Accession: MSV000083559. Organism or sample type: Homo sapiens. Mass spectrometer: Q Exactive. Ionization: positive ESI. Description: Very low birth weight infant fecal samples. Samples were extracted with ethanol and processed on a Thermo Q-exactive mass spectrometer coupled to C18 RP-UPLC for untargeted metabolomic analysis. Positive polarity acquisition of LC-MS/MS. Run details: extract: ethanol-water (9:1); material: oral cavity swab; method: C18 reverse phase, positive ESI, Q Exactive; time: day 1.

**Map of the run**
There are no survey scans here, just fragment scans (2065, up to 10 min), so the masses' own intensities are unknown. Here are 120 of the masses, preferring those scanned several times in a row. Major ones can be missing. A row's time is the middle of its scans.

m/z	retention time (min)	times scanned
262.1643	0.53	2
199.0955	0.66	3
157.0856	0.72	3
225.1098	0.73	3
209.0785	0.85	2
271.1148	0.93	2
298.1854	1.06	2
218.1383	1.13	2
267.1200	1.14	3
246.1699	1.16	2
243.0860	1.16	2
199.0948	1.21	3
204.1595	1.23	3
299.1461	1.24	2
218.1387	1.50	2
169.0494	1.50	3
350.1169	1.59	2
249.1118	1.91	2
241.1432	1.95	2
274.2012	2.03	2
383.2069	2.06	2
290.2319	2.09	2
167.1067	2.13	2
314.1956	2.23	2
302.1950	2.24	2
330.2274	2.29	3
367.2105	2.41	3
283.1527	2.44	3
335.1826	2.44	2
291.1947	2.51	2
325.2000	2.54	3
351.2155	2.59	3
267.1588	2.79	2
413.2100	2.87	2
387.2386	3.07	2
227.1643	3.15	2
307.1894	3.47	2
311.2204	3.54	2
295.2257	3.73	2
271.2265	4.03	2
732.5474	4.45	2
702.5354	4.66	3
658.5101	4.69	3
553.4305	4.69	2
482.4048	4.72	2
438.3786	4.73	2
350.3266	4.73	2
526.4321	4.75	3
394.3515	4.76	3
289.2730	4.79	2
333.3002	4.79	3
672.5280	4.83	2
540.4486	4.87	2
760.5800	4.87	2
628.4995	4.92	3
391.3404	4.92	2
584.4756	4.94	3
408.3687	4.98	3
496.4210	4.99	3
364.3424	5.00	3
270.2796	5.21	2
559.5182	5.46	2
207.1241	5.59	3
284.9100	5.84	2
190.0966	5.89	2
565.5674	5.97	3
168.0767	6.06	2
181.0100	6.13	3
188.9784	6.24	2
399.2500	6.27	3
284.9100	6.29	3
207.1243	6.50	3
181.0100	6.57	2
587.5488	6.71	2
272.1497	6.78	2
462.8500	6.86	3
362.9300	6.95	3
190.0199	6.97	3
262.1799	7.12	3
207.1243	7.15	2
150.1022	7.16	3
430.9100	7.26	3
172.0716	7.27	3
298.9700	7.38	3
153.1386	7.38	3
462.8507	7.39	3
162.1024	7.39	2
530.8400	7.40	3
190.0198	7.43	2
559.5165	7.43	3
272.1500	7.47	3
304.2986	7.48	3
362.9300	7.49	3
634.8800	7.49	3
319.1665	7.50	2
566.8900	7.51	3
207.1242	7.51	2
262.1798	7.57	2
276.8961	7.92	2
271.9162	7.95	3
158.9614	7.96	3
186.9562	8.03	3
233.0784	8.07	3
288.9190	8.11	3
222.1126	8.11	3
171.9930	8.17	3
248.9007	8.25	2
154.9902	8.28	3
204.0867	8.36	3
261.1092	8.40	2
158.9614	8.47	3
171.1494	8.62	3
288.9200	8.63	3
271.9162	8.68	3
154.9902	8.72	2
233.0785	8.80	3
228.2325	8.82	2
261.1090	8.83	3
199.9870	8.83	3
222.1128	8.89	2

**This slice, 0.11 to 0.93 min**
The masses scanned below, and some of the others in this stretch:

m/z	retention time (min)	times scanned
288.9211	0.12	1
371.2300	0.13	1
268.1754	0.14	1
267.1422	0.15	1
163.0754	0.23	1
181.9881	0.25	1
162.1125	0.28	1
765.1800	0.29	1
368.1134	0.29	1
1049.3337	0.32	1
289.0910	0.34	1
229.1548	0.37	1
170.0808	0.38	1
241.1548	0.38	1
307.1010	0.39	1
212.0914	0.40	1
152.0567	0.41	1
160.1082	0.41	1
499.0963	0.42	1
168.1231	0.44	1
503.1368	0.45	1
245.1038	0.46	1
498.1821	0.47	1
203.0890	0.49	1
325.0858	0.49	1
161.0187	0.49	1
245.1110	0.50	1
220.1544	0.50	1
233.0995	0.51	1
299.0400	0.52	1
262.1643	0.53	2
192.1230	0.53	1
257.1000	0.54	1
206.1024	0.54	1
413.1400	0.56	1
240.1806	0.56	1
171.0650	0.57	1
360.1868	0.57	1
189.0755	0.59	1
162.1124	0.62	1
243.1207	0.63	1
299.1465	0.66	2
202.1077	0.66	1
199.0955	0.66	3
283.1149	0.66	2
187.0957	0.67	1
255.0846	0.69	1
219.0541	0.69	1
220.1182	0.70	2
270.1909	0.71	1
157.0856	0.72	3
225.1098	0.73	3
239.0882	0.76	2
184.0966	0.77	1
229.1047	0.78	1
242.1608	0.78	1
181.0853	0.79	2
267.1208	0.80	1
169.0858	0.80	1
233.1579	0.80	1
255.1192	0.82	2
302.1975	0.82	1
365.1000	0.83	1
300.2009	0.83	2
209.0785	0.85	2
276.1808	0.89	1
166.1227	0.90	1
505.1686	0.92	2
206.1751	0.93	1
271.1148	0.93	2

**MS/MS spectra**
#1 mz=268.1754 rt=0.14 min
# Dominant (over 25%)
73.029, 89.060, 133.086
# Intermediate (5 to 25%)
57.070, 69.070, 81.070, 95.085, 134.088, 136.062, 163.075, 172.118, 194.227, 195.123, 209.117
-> Likely formula C11H22O6 ([M+NH4]+, ion C11H26NO6+).
Ranked candidates for C11H22O6 [M+NH4]+: CCOCCOCCOCCOCCOC=O (in silico): 0.10; 3-[2-[2-[2-(2-hydroxyethoxy)ethoxy]ethoxy]ethoxy]propanal, O=CCCOCCOCCOCCOCCO: 0.09; 2-[2-[2-[2-(oxiran-2-ylmethoxy)ethoxy]ethoxy]ethoxy]ethanol, OCCOCCOCCOCCOCC1CO1: 0.04; not listed: 0.77
Annotated peaks: 57.070: C4H9+; 69.070: C5H9+; 73.029: C3H5O2+; 81.070: C6H9+; 89.060: C4H9O2+; 95.085: C7H11+; 133.086: C6H13O3+; 195.123: C8H19O5+ (loss of C3H7NO)

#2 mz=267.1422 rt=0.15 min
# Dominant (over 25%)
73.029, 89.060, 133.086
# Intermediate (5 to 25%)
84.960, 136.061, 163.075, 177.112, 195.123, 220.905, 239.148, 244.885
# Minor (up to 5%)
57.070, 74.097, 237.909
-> Likely formula C11H22O7 ([M+H]+, ion C11H23O7+). This scan alone may not settle the call.
Ranked candidates for C11H22O7 [M+H]+: O=COCCOCCOCCOCCOCCO (in silico): 0.16; not listed: 0.84
Annotated peaks: 57.070: C4H9+; 73.029: C3H5O2+; 89.060: C4H9O2+; 133.086: C6H13O3+; 163.075: C10H11O2+; 177.112: C8H17O4+ (loss of C3H6O3); 195.123: C8H19O5+ (loss of C3H4O2); 239.148: C10H23O6+ (loss of CO)

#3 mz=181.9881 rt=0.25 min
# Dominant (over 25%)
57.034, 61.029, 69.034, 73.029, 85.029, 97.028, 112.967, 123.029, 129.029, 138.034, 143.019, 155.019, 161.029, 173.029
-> Reads as inorganic or metal-containing ion. This scan alone may not settle the call.

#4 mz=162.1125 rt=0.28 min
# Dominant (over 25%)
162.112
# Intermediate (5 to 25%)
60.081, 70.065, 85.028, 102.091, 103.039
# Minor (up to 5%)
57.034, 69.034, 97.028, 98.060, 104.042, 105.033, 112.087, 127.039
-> Composition C7H16NO3+; not identified further.
Annotated peaks: 60.081: C3H10N+; 69.034: C4H5O+; 70.065: C4H8N+ (loss of C3H8O3); 85.028: C4H5O2+; 98.060: C5H8NO+; 102.091: C5H12NO+ (loss of C2H4O2); 103.039: C4H7O3+ (loss of C3H9N); 162.112: C7H16NO3+ (precursor)

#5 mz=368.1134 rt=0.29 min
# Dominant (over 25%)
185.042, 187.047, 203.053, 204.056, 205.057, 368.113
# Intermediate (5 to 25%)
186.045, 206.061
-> Formula candidates: C17H22NO6S+, score 0.24.

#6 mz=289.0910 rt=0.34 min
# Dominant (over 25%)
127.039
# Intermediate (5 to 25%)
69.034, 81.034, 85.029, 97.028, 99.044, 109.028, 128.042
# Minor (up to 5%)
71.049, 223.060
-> Composition C12H17O8+; not identified further.
Annotated peaks: 69.034: C4H5O+; 81.034: C5H5O+; 85.029: C4H5O2+; 97.028: C5H5O2+; 99.044: C5H7O2+; 109.028: C6H5O2+; 127.039: C6H7O3+

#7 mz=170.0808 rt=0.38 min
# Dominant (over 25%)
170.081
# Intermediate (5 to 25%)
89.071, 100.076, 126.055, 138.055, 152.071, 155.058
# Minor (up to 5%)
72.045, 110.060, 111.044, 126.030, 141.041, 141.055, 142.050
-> Composition C8H12NO3+; not identified further.
Annotated peaks: 72.045: C3H6NO+ (loss of C5H6O2); 100.076: C5H10NO+ (loss of C3H2O2); 110.060: C6H8NO+ (loss of C2H4O2); 111.044: C6H7O2+ (loss of C2H5NO); 126.030: C6H6O3+•; 126.055: C6H8NO2+ (loss of C2H4O); 138.055: C7H8NO2+ (loss of CH4O); 141.041: C6H7NO3+•; 141.055: C7H9O3+ (loss of CH3N); 142.050: C6H8NO3+ (loss of C2H4); 152.071: C8H10NO2+ (loss of H2O); 155.058: C7H9NO3+•; 170.081: C8H12NO3+ (precursor)

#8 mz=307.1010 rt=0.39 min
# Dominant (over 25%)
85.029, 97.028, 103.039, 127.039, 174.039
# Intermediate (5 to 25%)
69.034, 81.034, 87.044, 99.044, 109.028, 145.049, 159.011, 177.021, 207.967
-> Composition C12H19O9+; not identified further.
Annotated peaks: 69.034: C4H5O+; 81.034: C5H5O+; 85.029: C4H5O2+; 87.044: C4H7O2+; 97.028: C5H5O2+; 99.044: C5H7O2+; 103.039: C4H7O3+; 109.028: C6H5O2+; 127.039: C6H7O3+; 145.049: C6H9O4+

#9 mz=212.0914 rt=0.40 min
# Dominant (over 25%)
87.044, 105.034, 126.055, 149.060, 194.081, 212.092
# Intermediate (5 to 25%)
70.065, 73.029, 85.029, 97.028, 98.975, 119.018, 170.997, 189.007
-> Composition C10H14NO4+; not identified further.
Annotated peaks: 70.065: C4H8N+; 73.029: C3H5O2+; 85.029: C4H5O2+; 87.044: C4H7O2+; 97.028: C5H5O2+; 105.034: C7H5O+; 126.055: C6H8NO2+ (loss of C4H6O2); 149.060: C9H9O2+ (loss of CH5NO2); 194.081: C10H12NO3+ (loss of H2O); 212.092: C10H14NO4+ (precursor)

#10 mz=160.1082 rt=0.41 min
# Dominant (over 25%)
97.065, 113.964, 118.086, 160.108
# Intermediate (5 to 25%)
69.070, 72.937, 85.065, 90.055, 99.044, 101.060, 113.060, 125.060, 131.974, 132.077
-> Likely formula C6H13N3O2 ([M+H]+, ion C6H14N3O2+).
Ranked candidates for C6H13N3O2 [M+H]+: ethyl 2-[carbamimidoyl(methyl)amino]acetate, CCOC(=O)CN(C)C(=N)N: 0.42; not listed: 0.58
Annotated peaks: 69.070: C5H9+ (loss of CH5N3O2); 85.065: C5H9O+ (loss of CH5N3O); 90.055: C3H8NO2+ (loss of C3H6N2); 99.044: C5H7O2+ (loss of CH7N3); 101.060: C5H9O2+ (loss of CH5N3); 118.086: C5H12NO2+ (loss of CH2N2); 132.077: C4H10N3O2+ (loss of C2H4); 160.108: C6H14N3O2+ (precursor)

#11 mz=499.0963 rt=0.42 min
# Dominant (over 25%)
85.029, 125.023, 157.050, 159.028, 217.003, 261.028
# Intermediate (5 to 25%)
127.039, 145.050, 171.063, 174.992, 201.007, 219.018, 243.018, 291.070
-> Losses from the precursor: C12H20O10 to 174.992. By mass alone: 85.029 C4H5O2+.

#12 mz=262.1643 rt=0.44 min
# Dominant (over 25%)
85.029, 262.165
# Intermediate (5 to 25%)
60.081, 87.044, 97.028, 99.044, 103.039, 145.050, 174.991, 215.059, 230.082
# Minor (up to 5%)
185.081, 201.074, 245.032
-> [M+H]+ of CAR 5:0;O, C12H23NO5 (rule-based lipid annotation).
Annotated peaks: 60.081: C3H10N+; 85.029: C4H5O2+; 87.044: C4H7O2+; 97.028: C5H5O2+; 99.044: C5H7O2+; 103.039: C4H7O3+; 145.050: C6H9O4+; 185.081: C9H13O4+; 262.165: C12H24NO5+ (precursor)

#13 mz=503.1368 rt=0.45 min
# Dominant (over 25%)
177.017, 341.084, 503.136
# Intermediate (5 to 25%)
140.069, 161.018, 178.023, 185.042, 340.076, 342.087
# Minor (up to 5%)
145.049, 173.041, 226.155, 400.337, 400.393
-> Likely formula C19H28O14 ([M+Na]+, ion C19H28NaO14+). Class: Organooxygen compounds.
Ranked candidates for C19H28O14 [M+Na]+: COc1cc(O)cc(OC2OC(CO)C(O)C(O)C2O)c1OC1OC(CO)C(O)C(O)C1O (in silico): 0.11; COc1c(OC2OC(CO)C(O)C(O)C2O)ccc(OC2OC(CO)C(O)C(O)C2O)c1O (in silico): 0.04; COc1cc(OC2OC(CO)C(O)C(O)C2O)cc(O)c1OC1OC(CO)C(O)C(O)C1O (in silico): 0.04; not listed: 0.81
Annotated peaks: 145.049: C6H9O4+; 173.041: C5H10NaO5+; 177.017: C7H6NaO4+; 185.042: C6H10NaO5+; 341.084: C13H18NaO9+; 503.136: C19H28NaO14+ (precursor)

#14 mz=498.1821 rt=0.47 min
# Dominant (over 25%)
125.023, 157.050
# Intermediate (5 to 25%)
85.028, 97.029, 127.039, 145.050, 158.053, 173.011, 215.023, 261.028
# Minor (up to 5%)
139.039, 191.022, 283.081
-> Appears at about the same time as scan 13, and the two masses fit one molecule, C19H28O14, as [M+Na]+ there and [M+NH4]+ here. So this ion is probably C19H32NO14+.
Ranked candidates for C19H28O14 [M+NH4]+: COc1cc(OC2OC(COC3OC(CO)C(O)C(O)C3O)C(O)C(O)C2O)cc(O)c1O (in silico): 0.09; COc1c(O)cc(OC2OC(COC3OC(CO)C(O)C(O)C3O)C(O)C(O)C2O)cc1O (in silico): 0.04; not listed: 0.87
Annotated peaks: 85.028: C4H5O2+; 97.029: C5H5O2+; 125.023: C6H5O3+; 127.039: C6H7O3+; 145.050: C6H9O4+; 157.050: C7H9O4+

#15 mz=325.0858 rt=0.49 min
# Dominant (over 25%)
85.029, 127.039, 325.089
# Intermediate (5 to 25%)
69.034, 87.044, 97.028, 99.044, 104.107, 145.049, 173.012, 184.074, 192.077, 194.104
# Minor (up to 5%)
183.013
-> By mass alone: 104.107 C5H14NO+, 87.044 C4H7O2+, 85.029 C4H5O2+. Often a marker: 104.107 (choline); isomers are possible. Formula candidates: C14H17N2O5S+, score 0.24.

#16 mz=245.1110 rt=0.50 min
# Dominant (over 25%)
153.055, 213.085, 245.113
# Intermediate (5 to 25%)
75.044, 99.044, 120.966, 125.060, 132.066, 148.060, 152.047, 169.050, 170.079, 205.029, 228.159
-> Losses from the precursor: CH4O to 213.085, C2H5NO2 to 170.079. By mass alone: 132.066 C5H10NO3+, 75.044 C3H7O2+.

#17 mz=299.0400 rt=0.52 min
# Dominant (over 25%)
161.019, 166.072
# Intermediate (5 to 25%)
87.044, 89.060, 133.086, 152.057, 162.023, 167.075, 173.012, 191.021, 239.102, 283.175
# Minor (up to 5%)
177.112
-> By mass alone: 89.060 C4H9O2+, 87.044 C4H7O2+. Often a marker: 89.060 (polyethylene glycol unit); isomers are possible.

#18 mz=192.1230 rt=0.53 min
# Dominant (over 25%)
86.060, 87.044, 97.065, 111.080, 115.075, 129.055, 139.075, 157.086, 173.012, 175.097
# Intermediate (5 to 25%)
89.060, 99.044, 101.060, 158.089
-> Composition C8H18NO4+; not identified further.
Annotated peaks: 87.044: C4H7O2+; 89.060: C4H9O2+; 97.065: C6H9O+; 99.044: C5H7O2+; 101.060: C5H9O2+ (loss of C3H9NO2); 111.080: C7H11O+; 115.075: C6H11O2+ (loss of C2H7NO2); 129.055: C6H9O3+; 139.075: C8H11O2+ (loss of 2 H2O + NH3); 157.086: C8H13O3+ (loss of H2O + NH3); 175.097: C8H15O4+ (loss of NH3)

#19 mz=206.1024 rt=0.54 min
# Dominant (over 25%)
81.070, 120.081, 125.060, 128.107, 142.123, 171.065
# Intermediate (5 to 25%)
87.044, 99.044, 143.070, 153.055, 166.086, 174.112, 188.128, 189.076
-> Composition C8H16NO5+; not identified further.
Annotated peaks: 81.070: C6H9+; 87.044: C4H7O2+; 99.044: C5H7O2+; 125.060: C7H9O2+; 143.070: C7H11O3+ (loss of CH5NO2); 153.055: C8H9O3+ (loss of 2 H2O + NH3); 171.065: C8H11O4+ (loss of H2O + NH3); 189.076: C8H13O5+ (loss of NH3)

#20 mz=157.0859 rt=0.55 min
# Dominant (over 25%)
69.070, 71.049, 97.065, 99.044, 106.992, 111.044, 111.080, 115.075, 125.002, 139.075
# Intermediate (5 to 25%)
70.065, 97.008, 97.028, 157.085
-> The ion is best explained as C8H13O3+.
Annotated peaks: 69.070: C5H9+ (loss of C3H4O3); 71.049: C4H7O+ (loss of C4H6O2); 97.028: C5H5O2+ (loss of C3H8O); 97.065: C6H9O+ (loss of C2H4O2); 99.044: C5H7O2+ (loss of C3H6O); 111.044: C6H7O2+ (loss of C2H6O); 111.080: C7H11O+ (loss of CH2O2); 115.075: C6H11O2+ (loss of C2H2O); 139.075: C8H11O2+ (loss of H2O); 157.085: C8H13O3+ (precursor)

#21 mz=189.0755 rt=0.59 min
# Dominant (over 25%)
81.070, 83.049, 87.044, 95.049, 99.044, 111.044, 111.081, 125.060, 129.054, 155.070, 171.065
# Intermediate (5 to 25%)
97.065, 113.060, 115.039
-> Composition C8H13O5+; not identified further.
Annotated peaks: 81.070: C6H9+; 83.049: C5H7O+; 87.044: C4H7O2+; 95.049: C6H7O+ (loss of C2H6O4); 97.065: C6H9O+ (loss of C2H4O4); 99.044: C5H7O2+ (loss of C3H6O3); 111.044: C6H7O2+ (loss of C2H6O3); 111.081: C7H11O+ (loss of CH2O4); 113.060: C6H9O2+ (loss of C2H4O3); 115.039: C5H7O3+ (loss of C3H6O2); 125.060: C7H9O2+ (loss of CH2O2 + H2O); 129.054: C6H9O3+ (loss of C2H4O2); 171.065: C8H11O4+ (loss of H2O)

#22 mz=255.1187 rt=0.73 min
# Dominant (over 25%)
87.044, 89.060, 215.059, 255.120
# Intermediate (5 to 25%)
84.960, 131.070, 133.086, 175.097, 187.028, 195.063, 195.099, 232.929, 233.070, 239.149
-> Tentative composition C11H20NaO5+. This scan alone may not settle the call.

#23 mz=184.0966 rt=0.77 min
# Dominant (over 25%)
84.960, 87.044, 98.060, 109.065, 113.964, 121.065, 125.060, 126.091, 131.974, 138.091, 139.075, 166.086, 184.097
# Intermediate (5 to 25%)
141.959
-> Composition C9H14NO3+; not identified further.
Annotated peaks: 87.044: C4H7O2+ (loss of C5H7NO); 98.060: C5H8NO+ (loss of C4H6O2); 109.065: C7H9O+ (loss of C2H5NO2); 121.065: C8H9O+ (loss of CH5NO2); 125.060: C7H9O2+ (loss of C2H5NO); 126.091: C7H12NO+ (loss of C2H2O2); 138.091: C8H12NO+ (loss of CH2O2); 139.075: C8H11O2+ (loss of CH3NO); 166.086: C9H12NO2+ (loss of H2O); 184.097: C9H14NO3+ (precursor)

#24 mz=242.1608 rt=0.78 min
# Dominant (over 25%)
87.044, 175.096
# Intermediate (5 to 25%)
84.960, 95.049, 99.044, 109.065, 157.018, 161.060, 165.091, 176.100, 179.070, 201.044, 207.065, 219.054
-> Likely formula C9H20O6 ([M+NH4]+, ion C9H24NO6+).
Annotated peaks: 87.044: C4H7O2+; 95.049: C6H7O+; 99.044: C5H7O2+; 109.065: C7H9O+; 175.096: C8H15O4+

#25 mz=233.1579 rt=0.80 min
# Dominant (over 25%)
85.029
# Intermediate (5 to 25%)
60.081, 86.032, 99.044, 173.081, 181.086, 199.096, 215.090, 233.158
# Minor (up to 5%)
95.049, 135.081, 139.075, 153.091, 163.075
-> Composition C11H22NO4+; not identified further. The selected precursor is its M+1 isotope peak.

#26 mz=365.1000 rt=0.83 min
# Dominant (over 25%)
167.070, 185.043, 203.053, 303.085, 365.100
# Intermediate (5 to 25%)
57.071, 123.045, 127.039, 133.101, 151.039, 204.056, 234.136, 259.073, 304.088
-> Tentative composition C19H18NaO6+. This scan alone may not settle the call.

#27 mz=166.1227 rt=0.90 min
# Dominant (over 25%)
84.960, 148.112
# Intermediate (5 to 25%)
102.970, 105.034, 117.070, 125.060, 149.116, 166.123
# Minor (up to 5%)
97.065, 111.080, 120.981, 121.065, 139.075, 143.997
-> Composition C10H16NO+; not identified further. Some main peaks are unassigned, so the spectrum may be mixed.

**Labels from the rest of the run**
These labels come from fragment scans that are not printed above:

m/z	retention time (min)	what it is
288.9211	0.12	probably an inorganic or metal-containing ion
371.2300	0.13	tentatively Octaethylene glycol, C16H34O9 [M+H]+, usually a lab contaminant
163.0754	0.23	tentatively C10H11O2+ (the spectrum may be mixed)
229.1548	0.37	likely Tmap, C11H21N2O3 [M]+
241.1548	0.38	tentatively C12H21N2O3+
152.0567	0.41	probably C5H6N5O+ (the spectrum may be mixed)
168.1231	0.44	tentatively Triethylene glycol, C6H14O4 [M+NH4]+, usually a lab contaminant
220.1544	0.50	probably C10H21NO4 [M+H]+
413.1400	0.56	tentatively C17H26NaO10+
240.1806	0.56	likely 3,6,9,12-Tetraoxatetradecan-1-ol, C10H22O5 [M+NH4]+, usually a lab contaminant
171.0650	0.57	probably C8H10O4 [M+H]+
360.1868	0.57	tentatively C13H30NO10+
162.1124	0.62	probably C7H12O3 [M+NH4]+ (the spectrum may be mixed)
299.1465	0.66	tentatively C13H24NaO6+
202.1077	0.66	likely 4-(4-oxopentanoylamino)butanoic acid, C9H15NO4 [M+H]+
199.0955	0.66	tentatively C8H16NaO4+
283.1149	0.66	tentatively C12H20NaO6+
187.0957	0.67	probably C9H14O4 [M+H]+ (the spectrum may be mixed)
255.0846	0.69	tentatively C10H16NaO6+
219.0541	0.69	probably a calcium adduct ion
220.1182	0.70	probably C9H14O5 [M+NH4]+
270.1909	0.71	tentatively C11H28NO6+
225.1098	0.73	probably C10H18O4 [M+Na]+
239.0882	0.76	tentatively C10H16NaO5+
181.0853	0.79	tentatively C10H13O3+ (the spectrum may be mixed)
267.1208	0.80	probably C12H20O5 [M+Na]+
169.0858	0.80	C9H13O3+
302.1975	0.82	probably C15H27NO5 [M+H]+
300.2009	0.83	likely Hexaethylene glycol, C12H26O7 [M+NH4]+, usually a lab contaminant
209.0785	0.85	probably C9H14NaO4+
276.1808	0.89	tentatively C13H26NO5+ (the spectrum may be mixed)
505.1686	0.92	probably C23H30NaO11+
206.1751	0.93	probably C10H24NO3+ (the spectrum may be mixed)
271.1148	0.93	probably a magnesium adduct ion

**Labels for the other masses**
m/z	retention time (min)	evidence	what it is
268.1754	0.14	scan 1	probably C11H22O6 [M+NH4]+
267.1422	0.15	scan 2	probably C11H22O7 [M+H]+
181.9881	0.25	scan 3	probably an inorganic or metal-containing ion
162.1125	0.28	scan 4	C7H16NO3+
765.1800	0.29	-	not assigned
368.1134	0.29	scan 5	not assigned
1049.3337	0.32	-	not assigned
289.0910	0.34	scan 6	C12H17O8+
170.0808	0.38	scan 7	C8H12NO3+
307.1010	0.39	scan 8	C12H19O9+
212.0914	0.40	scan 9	C10H14NO4+
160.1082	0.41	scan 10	probably C6H13N3O2 [M+H]+
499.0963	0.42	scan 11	not assigned
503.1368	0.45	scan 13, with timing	probably [M+Na]+ of the molecule that gives 498.1821 (C19H28O14)
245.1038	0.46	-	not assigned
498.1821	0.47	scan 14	probably C19H28O14 [M+NH4]+
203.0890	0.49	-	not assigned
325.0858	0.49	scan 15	not assigned
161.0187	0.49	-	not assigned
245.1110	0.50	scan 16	not assigned
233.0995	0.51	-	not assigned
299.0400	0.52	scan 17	not assigned
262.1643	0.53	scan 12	CAR 5:0;O, C12H23NO5 [M+H]+
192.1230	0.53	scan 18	C8H18NO4+
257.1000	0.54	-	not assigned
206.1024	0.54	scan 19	C8H16NO5+
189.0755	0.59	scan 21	C8H13O5+
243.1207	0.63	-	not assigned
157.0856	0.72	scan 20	C8H13O3+
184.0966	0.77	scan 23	C9H14NO3+
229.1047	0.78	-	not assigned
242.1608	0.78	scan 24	probably C9H20O6 [M+NH4]+
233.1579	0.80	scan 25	perhaps an isotope peak of C11H22NO4+
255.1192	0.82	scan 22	tentatively C11H20NaO5+
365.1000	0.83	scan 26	tentatively C19H18NaO6+
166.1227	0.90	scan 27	probably C10H16NO+ (the spectrum may be mixed)

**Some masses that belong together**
- At 0.47 min, 2 masses probably come from one molecule, C19H28O14: 498.1821 [M+NH4]+ and 503.1368 [M+Na]+.